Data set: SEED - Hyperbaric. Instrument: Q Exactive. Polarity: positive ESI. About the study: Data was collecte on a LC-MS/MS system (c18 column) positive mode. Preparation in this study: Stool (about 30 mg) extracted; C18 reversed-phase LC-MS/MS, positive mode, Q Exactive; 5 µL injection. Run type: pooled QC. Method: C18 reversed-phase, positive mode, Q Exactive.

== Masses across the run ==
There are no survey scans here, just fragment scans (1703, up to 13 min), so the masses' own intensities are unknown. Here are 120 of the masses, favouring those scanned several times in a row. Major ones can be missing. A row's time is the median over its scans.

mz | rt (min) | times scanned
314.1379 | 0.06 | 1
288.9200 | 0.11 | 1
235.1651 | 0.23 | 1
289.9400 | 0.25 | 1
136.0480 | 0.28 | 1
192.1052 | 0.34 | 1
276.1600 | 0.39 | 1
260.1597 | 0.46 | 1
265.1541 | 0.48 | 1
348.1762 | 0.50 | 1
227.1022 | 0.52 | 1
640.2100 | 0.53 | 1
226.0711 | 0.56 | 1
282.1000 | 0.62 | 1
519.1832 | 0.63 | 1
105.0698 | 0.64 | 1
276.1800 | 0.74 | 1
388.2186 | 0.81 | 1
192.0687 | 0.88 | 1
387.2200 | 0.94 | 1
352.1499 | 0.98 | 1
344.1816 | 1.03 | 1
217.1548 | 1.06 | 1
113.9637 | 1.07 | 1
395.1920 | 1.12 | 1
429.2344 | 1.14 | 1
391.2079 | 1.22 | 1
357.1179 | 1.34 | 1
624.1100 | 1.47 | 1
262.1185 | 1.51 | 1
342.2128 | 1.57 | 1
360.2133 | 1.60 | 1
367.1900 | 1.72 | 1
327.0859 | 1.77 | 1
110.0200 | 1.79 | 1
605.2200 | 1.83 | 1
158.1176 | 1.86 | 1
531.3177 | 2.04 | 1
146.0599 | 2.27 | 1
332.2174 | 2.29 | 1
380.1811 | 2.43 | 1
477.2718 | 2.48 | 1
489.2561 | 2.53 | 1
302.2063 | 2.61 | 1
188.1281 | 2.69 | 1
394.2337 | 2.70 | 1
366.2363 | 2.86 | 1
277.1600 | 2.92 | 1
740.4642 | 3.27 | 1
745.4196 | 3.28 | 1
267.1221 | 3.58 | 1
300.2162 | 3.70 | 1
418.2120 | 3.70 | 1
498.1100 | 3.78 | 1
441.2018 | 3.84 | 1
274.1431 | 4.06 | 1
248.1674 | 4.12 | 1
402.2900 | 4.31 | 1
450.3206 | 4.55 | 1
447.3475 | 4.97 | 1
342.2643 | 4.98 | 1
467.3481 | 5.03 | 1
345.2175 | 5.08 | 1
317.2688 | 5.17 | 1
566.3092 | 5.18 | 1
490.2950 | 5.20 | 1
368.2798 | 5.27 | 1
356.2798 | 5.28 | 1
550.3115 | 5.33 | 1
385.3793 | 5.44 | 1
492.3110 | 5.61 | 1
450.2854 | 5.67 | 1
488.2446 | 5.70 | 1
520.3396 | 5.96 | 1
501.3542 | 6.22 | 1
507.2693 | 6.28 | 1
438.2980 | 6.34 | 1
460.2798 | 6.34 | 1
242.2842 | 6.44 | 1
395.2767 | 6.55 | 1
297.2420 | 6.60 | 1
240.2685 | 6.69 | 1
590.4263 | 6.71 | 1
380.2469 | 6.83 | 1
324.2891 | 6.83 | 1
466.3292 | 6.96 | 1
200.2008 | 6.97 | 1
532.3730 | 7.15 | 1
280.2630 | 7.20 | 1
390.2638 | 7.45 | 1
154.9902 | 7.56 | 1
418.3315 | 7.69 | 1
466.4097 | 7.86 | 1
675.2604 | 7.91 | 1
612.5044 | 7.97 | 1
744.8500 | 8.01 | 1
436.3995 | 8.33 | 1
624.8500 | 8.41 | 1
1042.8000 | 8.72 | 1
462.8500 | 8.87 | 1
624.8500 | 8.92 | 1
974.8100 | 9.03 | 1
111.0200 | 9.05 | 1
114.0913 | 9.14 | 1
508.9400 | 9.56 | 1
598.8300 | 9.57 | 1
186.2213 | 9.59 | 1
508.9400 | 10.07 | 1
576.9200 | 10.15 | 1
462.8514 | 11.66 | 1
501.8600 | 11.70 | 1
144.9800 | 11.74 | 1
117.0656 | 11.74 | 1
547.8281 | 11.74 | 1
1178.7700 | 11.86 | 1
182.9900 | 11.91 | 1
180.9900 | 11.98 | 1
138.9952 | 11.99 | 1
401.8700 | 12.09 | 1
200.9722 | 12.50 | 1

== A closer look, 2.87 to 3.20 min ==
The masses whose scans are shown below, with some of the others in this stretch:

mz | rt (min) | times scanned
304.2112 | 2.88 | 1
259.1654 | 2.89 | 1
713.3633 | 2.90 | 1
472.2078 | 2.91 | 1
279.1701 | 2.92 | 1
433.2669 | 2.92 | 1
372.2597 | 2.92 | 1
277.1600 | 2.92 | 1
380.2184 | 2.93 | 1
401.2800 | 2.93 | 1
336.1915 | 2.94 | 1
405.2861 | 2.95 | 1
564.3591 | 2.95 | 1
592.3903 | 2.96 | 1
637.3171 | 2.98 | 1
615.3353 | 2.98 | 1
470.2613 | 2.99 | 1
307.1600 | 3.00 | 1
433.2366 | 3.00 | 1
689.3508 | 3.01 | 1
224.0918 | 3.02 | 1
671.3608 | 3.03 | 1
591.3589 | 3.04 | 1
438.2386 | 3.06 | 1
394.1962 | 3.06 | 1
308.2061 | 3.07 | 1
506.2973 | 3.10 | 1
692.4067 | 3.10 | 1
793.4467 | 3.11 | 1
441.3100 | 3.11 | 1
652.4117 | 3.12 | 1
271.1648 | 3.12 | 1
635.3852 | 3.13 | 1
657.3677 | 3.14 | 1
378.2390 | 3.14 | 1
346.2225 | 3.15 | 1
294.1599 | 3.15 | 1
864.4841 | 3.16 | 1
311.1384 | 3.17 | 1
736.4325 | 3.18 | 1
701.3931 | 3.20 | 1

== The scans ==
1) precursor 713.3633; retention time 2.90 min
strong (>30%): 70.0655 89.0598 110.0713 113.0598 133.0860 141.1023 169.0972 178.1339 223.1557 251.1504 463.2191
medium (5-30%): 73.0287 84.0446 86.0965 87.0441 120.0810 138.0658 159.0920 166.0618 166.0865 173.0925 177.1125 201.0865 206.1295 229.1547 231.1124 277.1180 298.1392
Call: Likely formula C34H48N8O9 ([M+H]+, ion C34H49N8O9+). Class: Polypeptides.
Possible structures for C34H48N8O9 [M+H]+ (probability): 0.11 CCC(C)C(NC(=O)C(N)Cc1cnc[nH]1)C(=O)N1CCCC1C(=O)NC(C)C(=O)NC(CCC(=O)O)C(=O)NC(Cc1ccccc1)C(=O)O (in silico) | 0.03 CC(C)CC(NC(=O)C(N)Cc1cnc[nH]1)C(=O)N1CCCC1C(=O)NC(C)C(=O)NC(CCC(=O)O)C(=O)NC(Cc1ccccc1)C(=O)O (in silico) | 0.86 none of these
Annotated peaks: 70.0655: C4H8N+ | 73.0287: C3H5O2+ | 84.0446: C4H6NO+ | 86.0965: C5H12N+ | 87.0441: C4H7O2+ | 110.0713: C5H8N3+ | 113.0598: C6H9O2+ | 120.0810: C8H10N+ | 138.0658: C6H8N3O+ | 141.1023: C7H13N2O+ | 159.0920: C10H11N2+ | 166.0618: C7H8N3O2+ | 166.0865: C9H12NO2+ | 169.0972: C8H13N2O2+ | 173.0925: C7H13N2O3+ | 178.1339: C10H16N3+ | 201.0865: C8H13N2O4+ | 206.1295: C11H16N3O+ | 223.1557: C11H19N4O+ | 229.1547: C11H21N2O3+ | 231.1124: C13H15N2O2+ | 251.1504: C12H19N4O2+ | 277.1180: C14H17N2O4+ | 298.1392: C13H20N3O5+

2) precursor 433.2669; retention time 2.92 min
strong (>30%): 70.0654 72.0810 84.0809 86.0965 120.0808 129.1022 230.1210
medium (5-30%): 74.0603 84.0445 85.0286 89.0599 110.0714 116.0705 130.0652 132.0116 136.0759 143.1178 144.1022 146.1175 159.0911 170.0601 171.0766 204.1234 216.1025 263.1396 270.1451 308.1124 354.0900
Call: Likely formula C19H36N4O7 ([M+H]+, ion C19H37N4O7+). This scan alone may not settle the call.
Annotated peaks: 70.0654: C4H8N+ | 72.0810: C4H10N+ | 74.0603: C3H8NO+ | 84.0445: C4H6NO+ | 84.0809: C5H10N+ | 85.0286: C4H5O2+ | 86.0965: C5H12N+ | 89.0599: C4H9O2+ | 110.0714: C5H8N3+ | 116.0705: C5H10NO2+ | 120.0808: C8H10N+ | 129.1022: C6H13N2O+ | 130.0652: C9H8N+ | 136.0759: C8H10NO+ | 143.1178: C7H15N2O+ | 144.1022: C7H14NO2+ | 146.1175: C7H16NO2+ | 159.0911: C10H11N2+ | 170.0601: C11H8NO+ | 171.0766: C7H11N2O3+ | 204.1234: C9H18NO4+ | 216.1025: C13H14NO2+ | 270.1451: C12H20N3O4+ loss of C7H17NO3

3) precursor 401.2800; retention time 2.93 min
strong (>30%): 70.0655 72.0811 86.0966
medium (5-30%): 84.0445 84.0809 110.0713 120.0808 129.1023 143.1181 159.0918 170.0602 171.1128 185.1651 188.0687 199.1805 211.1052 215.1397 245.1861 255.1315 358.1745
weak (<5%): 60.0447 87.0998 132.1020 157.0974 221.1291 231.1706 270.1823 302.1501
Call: Tentative formulas, best first: C24H37N2O3+ 0.44. Low-mass fragments fit 159.0918 C10H11N2+, 143.1181 C7H15N2O+, 129.1023 C6H13N2O+, 120.0808 C8H10N+, 110.0713 C5H8N3+, 86.0966 C5H12N+, 84.0809 C5H10N+, 84.0445 C4H6NO+, 72.0811 C4H10N+, 70.0655 C4H8N+. Often a marker: 86.0966 (leucine or isoleucine immonium), 84.0809 (lysine or pipecolate immonium), 70.0655 (proline immonium); isomers are possible.

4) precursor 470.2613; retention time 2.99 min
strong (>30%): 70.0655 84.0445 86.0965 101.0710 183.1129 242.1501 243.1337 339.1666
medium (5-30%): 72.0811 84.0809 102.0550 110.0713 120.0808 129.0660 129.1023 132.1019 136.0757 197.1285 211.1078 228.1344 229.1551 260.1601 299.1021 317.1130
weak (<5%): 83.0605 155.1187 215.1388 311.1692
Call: Likely formula C21H35N5O7 ([M+H]+, ion C21H36N5O7+).
Annotated peaks: 70.0655: C4H8N+ | 72.0811: C4H10N+ | 84.0445: C4H6NO+ | 84.0809: C5H10N+ | 86.0965: C5H12N+ | 101.0710: C4H9N2O+ | 102.0550: C4H8NO2+ | 110.0713: C5H8N3+ | 120.0808: C8H10N+ | 129.0660: C5H9N2O2+ | 129.1023: C6H13N2O+ | 132.1019: C6H14NO2+ | 136.0757: C8H10NO+ | 155.1187: C8H15N2O+ | 183.1129: C9H15N2O2+ | 197.1285: C10H17N2O2+ | 211.1078: C10H15N2O3+ | 215.1388: C10H19N2O3+ | 228.1344: C10H18N3O3+ | 229.1551: C11H21N2O3+ | 242.1501: C11H20N3O3+ | 243.1337: C11H19N2O4+ | 260.1601: C11H22N3O4+ | 339.1666: C15H23N4O5+ loss of C6H13NO2

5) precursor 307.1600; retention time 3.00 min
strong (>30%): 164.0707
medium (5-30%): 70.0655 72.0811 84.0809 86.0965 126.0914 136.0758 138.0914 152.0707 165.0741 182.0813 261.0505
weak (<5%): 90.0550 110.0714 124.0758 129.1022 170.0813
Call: Low-mass fragments fit 138.0914 C8H12NO+, 136.0758 C8H10NO+, 126.0914 C7H12NO+, 86.0965 C5H12N+, 84.0809 C5H10N+, 72.0811 C4H10N+, 70.0655 C4H8N+.

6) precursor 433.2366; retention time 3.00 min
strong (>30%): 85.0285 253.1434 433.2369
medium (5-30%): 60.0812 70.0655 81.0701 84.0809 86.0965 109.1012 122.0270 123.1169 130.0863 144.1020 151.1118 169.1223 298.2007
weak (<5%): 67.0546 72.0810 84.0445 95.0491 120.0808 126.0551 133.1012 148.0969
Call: Likely formula C20H36N2O6S ([M+H]+, ion C20H37N2O6S+).
Possible structures for C20H36N2O6S [M+H]+ (probability): 0.14 CCCCCC=CC(CC(=O)OC(CC(=O)[O-])C[N+](C)(C)C)SCC(N)C(=O)O (in silico) | 0.03 CCCCCC=CC(CC(=O)OC(CCC(=O)[O-])[N+](C)(C)C)SCC(N)C(=O)O (in silico) | 0.83 none of these
Annotated peaks: 60.0812: C3H10N+ | 67.0546: C5H7+ | 70.0655: C4H8N+ | 72.0810: C4H10N+ | 81.0701: C6H9+ | 84.0809: C5H10N+ | 85.0285: C4H5O2+ | 86.0965: C5H12N+ | 109.1012: C8H13+ | 122.0270: C3H8NO2S+ | 123.1169: C9H15+ | 126.0551: C6H8NO2+ | 130.0863: C6H12NO2+ | 133.1012: C10H13+ | 144.1020: C7H14NO2+ | 148.0969: C6H14NO3+ | 151.1118: C10H15O+ | 169.1223: C10H17O2+ | 253.1434: C14H21O4+ loss of C6H16N2O2S | 298.2007: C16H28NO4+ loss of C4H9NO2S | 433.2369: C20H37N2O6S+ (precursor)

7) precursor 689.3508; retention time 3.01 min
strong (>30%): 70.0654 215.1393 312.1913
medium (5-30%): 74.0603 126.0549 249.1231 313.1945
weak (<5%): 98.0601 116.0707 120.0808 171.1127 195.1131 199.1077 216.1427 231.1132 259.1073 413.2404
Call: Likely formula C33H48N6O10 ([M+H]+, ion C33H49N6O10+). Class: Polypeptides.
Possible structures for C33H48N6O10 [M+H]+ (probability): 0.21 CC(C)C(NC(=O)C1CCCN1C(=O)C1CCCN1C(=O)C(NC(=O)C(Cc1ccccc1)NC(=O)C(N)CCC(=O)O)C(C)O)C(=O)O (in silico) | 0.79 none of these
Annotated peaks: 70.0654: C4H8N+ | 74.0603: C3H8NO+ | 116.0707: C5H10NO2+ | 120.0808: C8H10N+ | 126.0549: C6H8NO2+ | 171.1127: C8H15N2O2+ | 195.1131: C10H15N2O2+ | 199.1077: C9H15N2O3+ | 215.1393: C10H19N2O3+ | 231.1132: C13H15N2O2+ | 249.1231: C13H17N2O3+ | 312.1913: C15H26N3O4+ | 413.2404: C19H33N4O6+

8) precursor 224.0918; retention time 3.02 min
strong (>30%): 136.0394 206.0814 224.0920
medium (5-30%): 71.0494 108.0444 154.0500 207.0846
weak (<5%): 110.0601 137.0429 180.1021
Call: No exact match. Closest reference: N-Acetyl Mesalazine, CC(=O)Nc1ccc(O)c(C(=O)O)c1 ([M+H]+ 196.0604), shifted by +28.0313 (+C2H4). Formula C11H13NO4, [M+H]+.
Annotated peaks: 108.0444: C6H6NO+ loss of C5H8O3 | 136.0394: C7H6NO2+ loss of C4H8O2 | 154.0500: C7H8NO3+ loss of C4H6O | 180.1021: C10H14NO2+ loss of CO2 | 206.0814: C11H12NO3+ loss of H2O | 224.0920: C11H14NO4+ (precursor)

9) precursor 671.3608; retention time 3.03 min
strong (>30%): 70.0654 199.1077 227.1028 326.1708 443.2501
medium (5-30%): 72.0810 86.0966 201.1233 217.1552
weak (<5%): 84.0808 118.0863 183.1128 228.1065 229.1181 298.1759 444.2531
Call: Likely formula C30H50N6O11 ([M+H]+, ion C30H51N6O11+). Class: Polypeptides.
Annotated peaks: 70.0654: C4H8N+ | 72.0810: C4H10N+ | 86.0966: C5H12N+ | 118.0863: C5H12NO2+ | 199.1077: C9H15N2O3+ | 201.1233: C9H17N2O3+ | 217.1552: C10H21N2O3+ | 227.1028: C10H15N2O4+ | 229.1181: C10H17N2O4+ | 326.1708: C15H24N3O5+

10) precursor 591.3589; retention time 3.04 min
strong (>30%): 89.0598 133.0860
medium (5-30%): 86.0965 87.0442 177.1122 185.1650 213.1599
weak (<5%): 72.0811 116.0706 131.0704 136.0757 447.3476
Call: Level 3: C26H54O14 | [M+H]+ | HO-PEG13-OH or isomer | C(COCCOCCO)OCCOCCOCCOCCOCCOCCOCCOCCOCCOCCO.
Annotated peaks: 87.0442: C4H7O2+ | 89.0598: C4H9O2+ | 131.0704: C6H11O3+ | 133.0860: C6H13O3+ | 177.1122: C8H17O4+

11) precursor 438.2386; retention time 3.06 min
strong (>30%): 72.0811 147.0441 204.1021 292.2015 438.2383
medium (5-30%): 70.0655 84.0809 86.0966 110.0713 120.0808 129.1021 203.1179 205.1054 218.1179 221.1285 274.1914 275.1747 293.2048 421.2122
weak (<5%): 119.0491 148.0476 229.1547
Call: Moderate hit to Dicoumaroyl Spermidine, O=C(C=Cc1ccc(O)cc1)NCCCCNCCCNC(=O)C=Cc1ccc(O)cc1; C25H31N3O4 as [M+H]+. The formula is firmer than the structure.
Annotated peaks: 72.0811: C4H10N+ | 119.0491: C8H7O+ | 147.0441: C9H7O2+ | 203.1179: C12H15N2O+ | 204.1021: C12H14NO2+ | 221.1285: C12H17N2O2+ | 274.1914: C16H24N3O+ loss of C9H8O3 | 275.1747: C16H23N2O2+ loss of C9H9NO2 | 292.2015: C16H26N3O2+ loss of C9H6O2 | 421.2122: C25H29N2O4+ loss of NH3 | 438.2383: C25H32N3O4+ (precursor)

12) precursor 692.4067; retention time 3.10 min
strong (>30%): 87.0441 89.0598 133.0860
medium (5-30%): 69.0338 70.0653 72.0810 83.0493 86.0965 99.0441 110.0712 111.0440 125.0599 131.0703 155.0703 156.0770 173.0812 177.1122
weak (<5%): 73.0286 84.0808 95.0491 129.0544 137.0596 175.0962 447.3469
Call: Likely formula C30H58O16 ([M+NH4]+, ion C30H62NO16+).
Annotated peaks: 69.0338: C4H5O+ | 73.0286: C3H5O2+ | 83.0493: C5H7O+ | 87.0441: C4H7O2+ | 89.0598: C4H9O2+ | 99.0441: C5H7O2+ | 111.0440: C6H7O2+ | 125.0599: C7H9O2+ | 131.0703: C6H11O3+ | 133.0860: C6H13O3+ | 155.0703: C8H11O3+ | 173.0812: C8H13O4+ | 177.1122: C8H17O4+ | 447.3469: C28H47O4+

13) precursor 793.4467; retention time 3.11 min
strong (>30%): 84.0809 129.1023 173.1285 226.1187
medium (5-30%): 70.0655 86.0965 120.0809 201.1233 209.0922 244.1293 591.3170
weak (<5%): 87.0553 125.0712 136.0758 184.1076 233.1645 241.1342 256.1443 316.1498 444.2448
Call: Likely formula C37H60N8O11 ([M+H]+, ion C37H61N8O11+).
Annotated peaks: 70.0655: C4H8N+ | 84.0809: C5H10N+ | 86.0965: C5H12N+ | 87.0553: C3H7N2O+ | 120.0809: C8H10N+ | 129.1023: C6H13N2O+ | 173.1285: C8H17N2O2+ | 201.1233: C9H17N2O3+ | 209.0922: C10H13N2O3+ | 226.1187: C10H16N3O3+ | 244.1293: C10H18N3O4+ | 256.1443: C15H18N3O+ | 316.1498: C13H22N3O6+

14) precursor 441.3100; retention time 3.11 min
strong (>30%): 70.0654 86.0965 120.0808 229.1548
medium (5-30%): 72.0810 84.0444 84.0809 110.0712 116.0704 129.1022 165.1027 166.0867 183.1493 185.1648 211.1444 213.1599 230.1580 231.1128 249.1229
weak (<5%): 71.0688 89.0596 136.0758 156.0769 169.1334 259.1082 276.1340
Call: Likely formula C22H40N4O5 ([M+H]+, ion C22H41N4O5+).
Annotated peaks: 70.0654: C4H8N+ | 72.0810: C4H10N+ | 84.0444: C4H6NO+ | 84.0809: C5H10N+ | 86.0965: C5H12N+ | 110.0712: C5H8N3+ | 116.0704: C5H10NO2+ | 120.0808: C8H10N+ | 129.1022: C6H13N2O+ | 136.0758: C8H10NO+ | 165.1027: C9H13N2O+ | 166.0867: C9H12NO2+ | 183.1493: C10H19N2O+ | 185.1648: C10H21N2O+ | 211.1444: C11H19N2O2+ | 213.1599: C11H21N2O2+ | 229.1548: C11H21N2O3+ | 231.1128: C13H15N2O2+

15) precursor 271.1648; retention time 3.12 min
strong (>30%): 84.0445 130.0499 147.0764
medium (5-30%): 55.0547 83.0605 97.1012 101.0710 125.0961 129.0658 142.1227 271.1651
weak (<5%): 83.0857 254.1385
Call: Likely formula C13H22N2O4 ([M+H]+, ion C13H23N2O4+). Class: Carboxylic acids and derivatives.
Annotated peaks: 55.0547: C4H7+ | 83.0605: C4H7N2+ loss of C9H16O4 | 83.0857: C6H11+ loss of C7H12N2O4 | 84.0445: C4H6NO+ loss of C9H17NO3 | 97.1012: C7H13+ loss of C6H10N2O4 | 101.0710: C4H9N2O+ loss of C9H14O3 | 125.0961: C8H13O+ loss of C5H10N2O3 | 129.0658: C5H9N2O2+ loss of C8H14O2 | 130.0499: C5H8NO3+ loss of C8H15NO | 142.1227: C8H16NO+ loss of C5H7NO3 | 147.0764: C5H11N2O3+ loss of C8H12O | 271.1651: C13H23N2O4+ (precursor)

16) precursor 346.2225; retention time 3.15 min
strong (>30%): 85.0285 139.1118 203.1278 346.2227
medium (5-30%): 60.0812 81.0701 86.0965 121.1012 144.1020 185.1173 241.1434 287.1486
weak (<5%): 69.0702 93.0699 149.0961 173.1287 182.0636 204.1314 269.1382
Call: Level 3: CAR 10:1;O2 | C17H31NO6 | [M+H]+.
Annotated peaks: 60.0812: C3H10N+ | 81.0701: C6H9+ | 85.0285: C4H5O2+ | 86.0965: C5H12N+ | 121.1012: C9H13+ | 139.1118: C9H15O+ | 144.1020: C7H14NO2+ | 185.1173: C10H17O3+ loss of C7H15NO3 | 203.1278: C10H19O4+ loss of C7H13NO2 | 241.1434: C13H21O4+ loss of C4H11NO2 | 269.1382: C14H21O5+ | 287.1486: C14H23O6+ loss of C3H9N | 346.2227: C17H32NO6+ (precursor)

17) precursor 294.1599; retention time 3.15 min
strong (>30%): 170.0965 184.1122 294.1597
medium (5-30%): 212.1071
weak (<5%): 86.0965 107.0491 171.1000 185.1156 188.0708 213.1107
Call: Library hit: ondansetron; C18H19N3O; [M+H]+; Cc1nccn1CC1CCc2c(c3ccccc3n2C)C1=O. (Organoheterocyclic compounds / Indoles and derivatives).
Annotated peaks: 170.0965: C12H12N+ loss of C6H8N2O | 184.1122: C13H14N+ loss of C5H6N2O | 212.1071: C14H14NO+ (*CC1CCc2c(c3ccccc3n2C)C1=O) | 294.1597: C18H20N3O+ (precursor)

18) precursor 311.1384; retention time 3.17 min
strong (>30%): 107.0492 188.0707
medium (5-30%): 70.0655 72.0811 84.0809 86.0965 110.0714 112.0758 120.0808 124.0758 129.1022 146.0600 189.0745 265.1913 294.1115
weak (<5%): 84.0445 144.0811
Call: [M+H]+ of C18H18N2O3; a weak lead is O=C(O)C(Cc1c[nH]c2ccccc12)NCc1ccccc1O or something close to it.
Annotated peaks: 70.0655: C4H8N+ | 72.0811: C4H10N+ | 84.0445: C4H6NO+ | 84.0809: C5H10N+ | 86.0965: C5H12N+ | 107.0492: C7H7O+ | 112.0758: C6H10NO+ loss of C12H9NO2 | 120.0808: C8H10N+ loss of C10H9NO3 | 124.0758: C7H10NO+ loss of C11H9NO2 | 129.1022: C6H13N2O+ loss of C12H6O2 | 144.0811: C10H10N+ loss of C8H9NO3 | 146.0600: C9H8NO+ loss of C9H11NO2 | 188.0707: C11H10NO2+ loss of C7H9NO | 294.1115: C18H16NO3+ loss of NH3

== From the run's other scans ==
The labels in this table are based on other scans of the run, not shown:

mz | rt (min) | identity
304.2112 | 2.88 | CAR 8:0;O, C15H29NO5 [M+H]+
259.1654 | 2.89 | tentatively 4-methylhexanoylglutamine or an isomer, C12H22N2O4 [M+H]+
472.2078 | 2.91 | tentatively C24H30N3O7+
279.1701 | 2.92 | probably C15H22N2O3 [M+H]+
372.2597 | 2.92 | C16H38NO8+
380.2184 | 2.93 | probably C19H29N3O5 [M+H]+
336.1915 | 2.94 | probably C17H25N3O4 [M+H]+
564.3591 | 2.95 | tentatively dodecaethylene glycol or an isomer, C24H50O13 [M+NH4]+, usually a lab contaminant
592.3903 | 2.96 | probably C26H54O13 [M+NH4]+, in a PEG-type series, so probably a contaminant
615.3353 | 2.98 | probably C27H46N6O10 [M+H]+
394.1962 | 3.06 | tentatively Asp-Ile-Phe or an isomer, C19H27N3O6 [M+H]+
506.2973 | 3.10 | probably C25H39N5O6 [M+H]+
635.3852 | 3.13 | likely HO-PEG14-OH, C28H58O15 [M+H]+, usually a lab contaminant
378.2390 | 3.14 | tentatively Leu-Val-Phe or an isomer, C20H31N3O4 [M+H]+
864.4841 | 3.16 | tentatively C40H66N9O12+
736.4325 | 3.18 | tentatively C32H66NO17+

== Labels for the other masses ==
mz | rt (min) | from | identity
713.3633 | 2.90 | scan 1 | probably C34H48N8O9 [M+H]+
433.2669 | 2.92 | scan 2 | probably C19H36N4O7 [M+H]+
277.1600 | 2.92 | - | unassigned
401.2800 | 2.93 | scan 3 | unassigned
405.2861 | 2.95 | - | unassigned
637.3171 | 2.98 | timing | probably [M+Na]+ of the molecule that gives 615.3353 (C27H46N6O10)
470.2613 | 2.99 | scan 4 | probably C21H35N5O7 [M+H]+
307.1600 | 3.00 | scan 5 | unassigned
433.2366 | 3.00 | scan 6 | probably C20H36N2O6S [M+H]+
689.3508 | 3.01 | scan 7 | probably C33H48N6O10 [M+H]+
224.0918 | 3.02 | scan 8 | probably C11H13NO4 [M+H]+
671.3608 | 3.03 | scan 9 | probably C30H50N6O11 [M+H]+
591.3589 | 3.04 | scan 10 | tentatively HO-PEG13-OH or an isomer, C26H54O14 [M+H]+, usually a lab contaminant
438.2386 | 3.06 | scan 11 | tentatively Dicoumaroyl Spermidine or an isomer, C25H31N3O4 [M+H]+
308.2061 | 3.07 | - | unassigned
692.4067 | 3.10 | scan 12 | probably C30H58O16 [M+NH4]+
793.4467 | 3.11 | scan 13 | probably C37H60N8O11 [M+H]+
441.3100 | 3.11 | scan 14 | probably C22H40N4O5 [M+H]+
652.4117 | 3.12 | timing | probably [M+NH4]+ of the molecule that gives 635.3852 (likely HO-PEG14-OH), usually a lab contaminant
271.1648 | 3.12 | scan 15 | probably C13H22N2O4 [M+H]+
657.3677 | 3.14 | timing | probably [M+Na]+ of the molecule that gives 635.3852 (likely HO-PEG14-OH), usually a lab contaminant
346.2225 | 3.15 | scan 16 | CAR 10:1;O2, C17H31NO6 [M+H]+
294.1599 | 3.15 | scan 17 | putatively ondansetron, C18H19N3O [M+H]+
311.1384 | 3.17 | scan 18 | tentatively O=C(O)C(Cc1c[nH]c2ccccc12)NCc1ccccc1O or an isomer, C18H18N2O3 [M+H]+
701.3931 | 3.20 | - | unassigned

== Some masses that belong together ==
- At 2.98 min, 2 masses probably come from one molecule, C27H46N6O10: 615.3353 [M+H]+ and 637.3171 [M+Na]+.
- At 3.13 min, 3 masses probably come from one molecule, likely HO-PEG14-OH (C28H58O15), usually a lab contaminant: 635.3852 [M+H]+, 657.3677 [M+Na]+ and 652.4117 [M+NH4]+.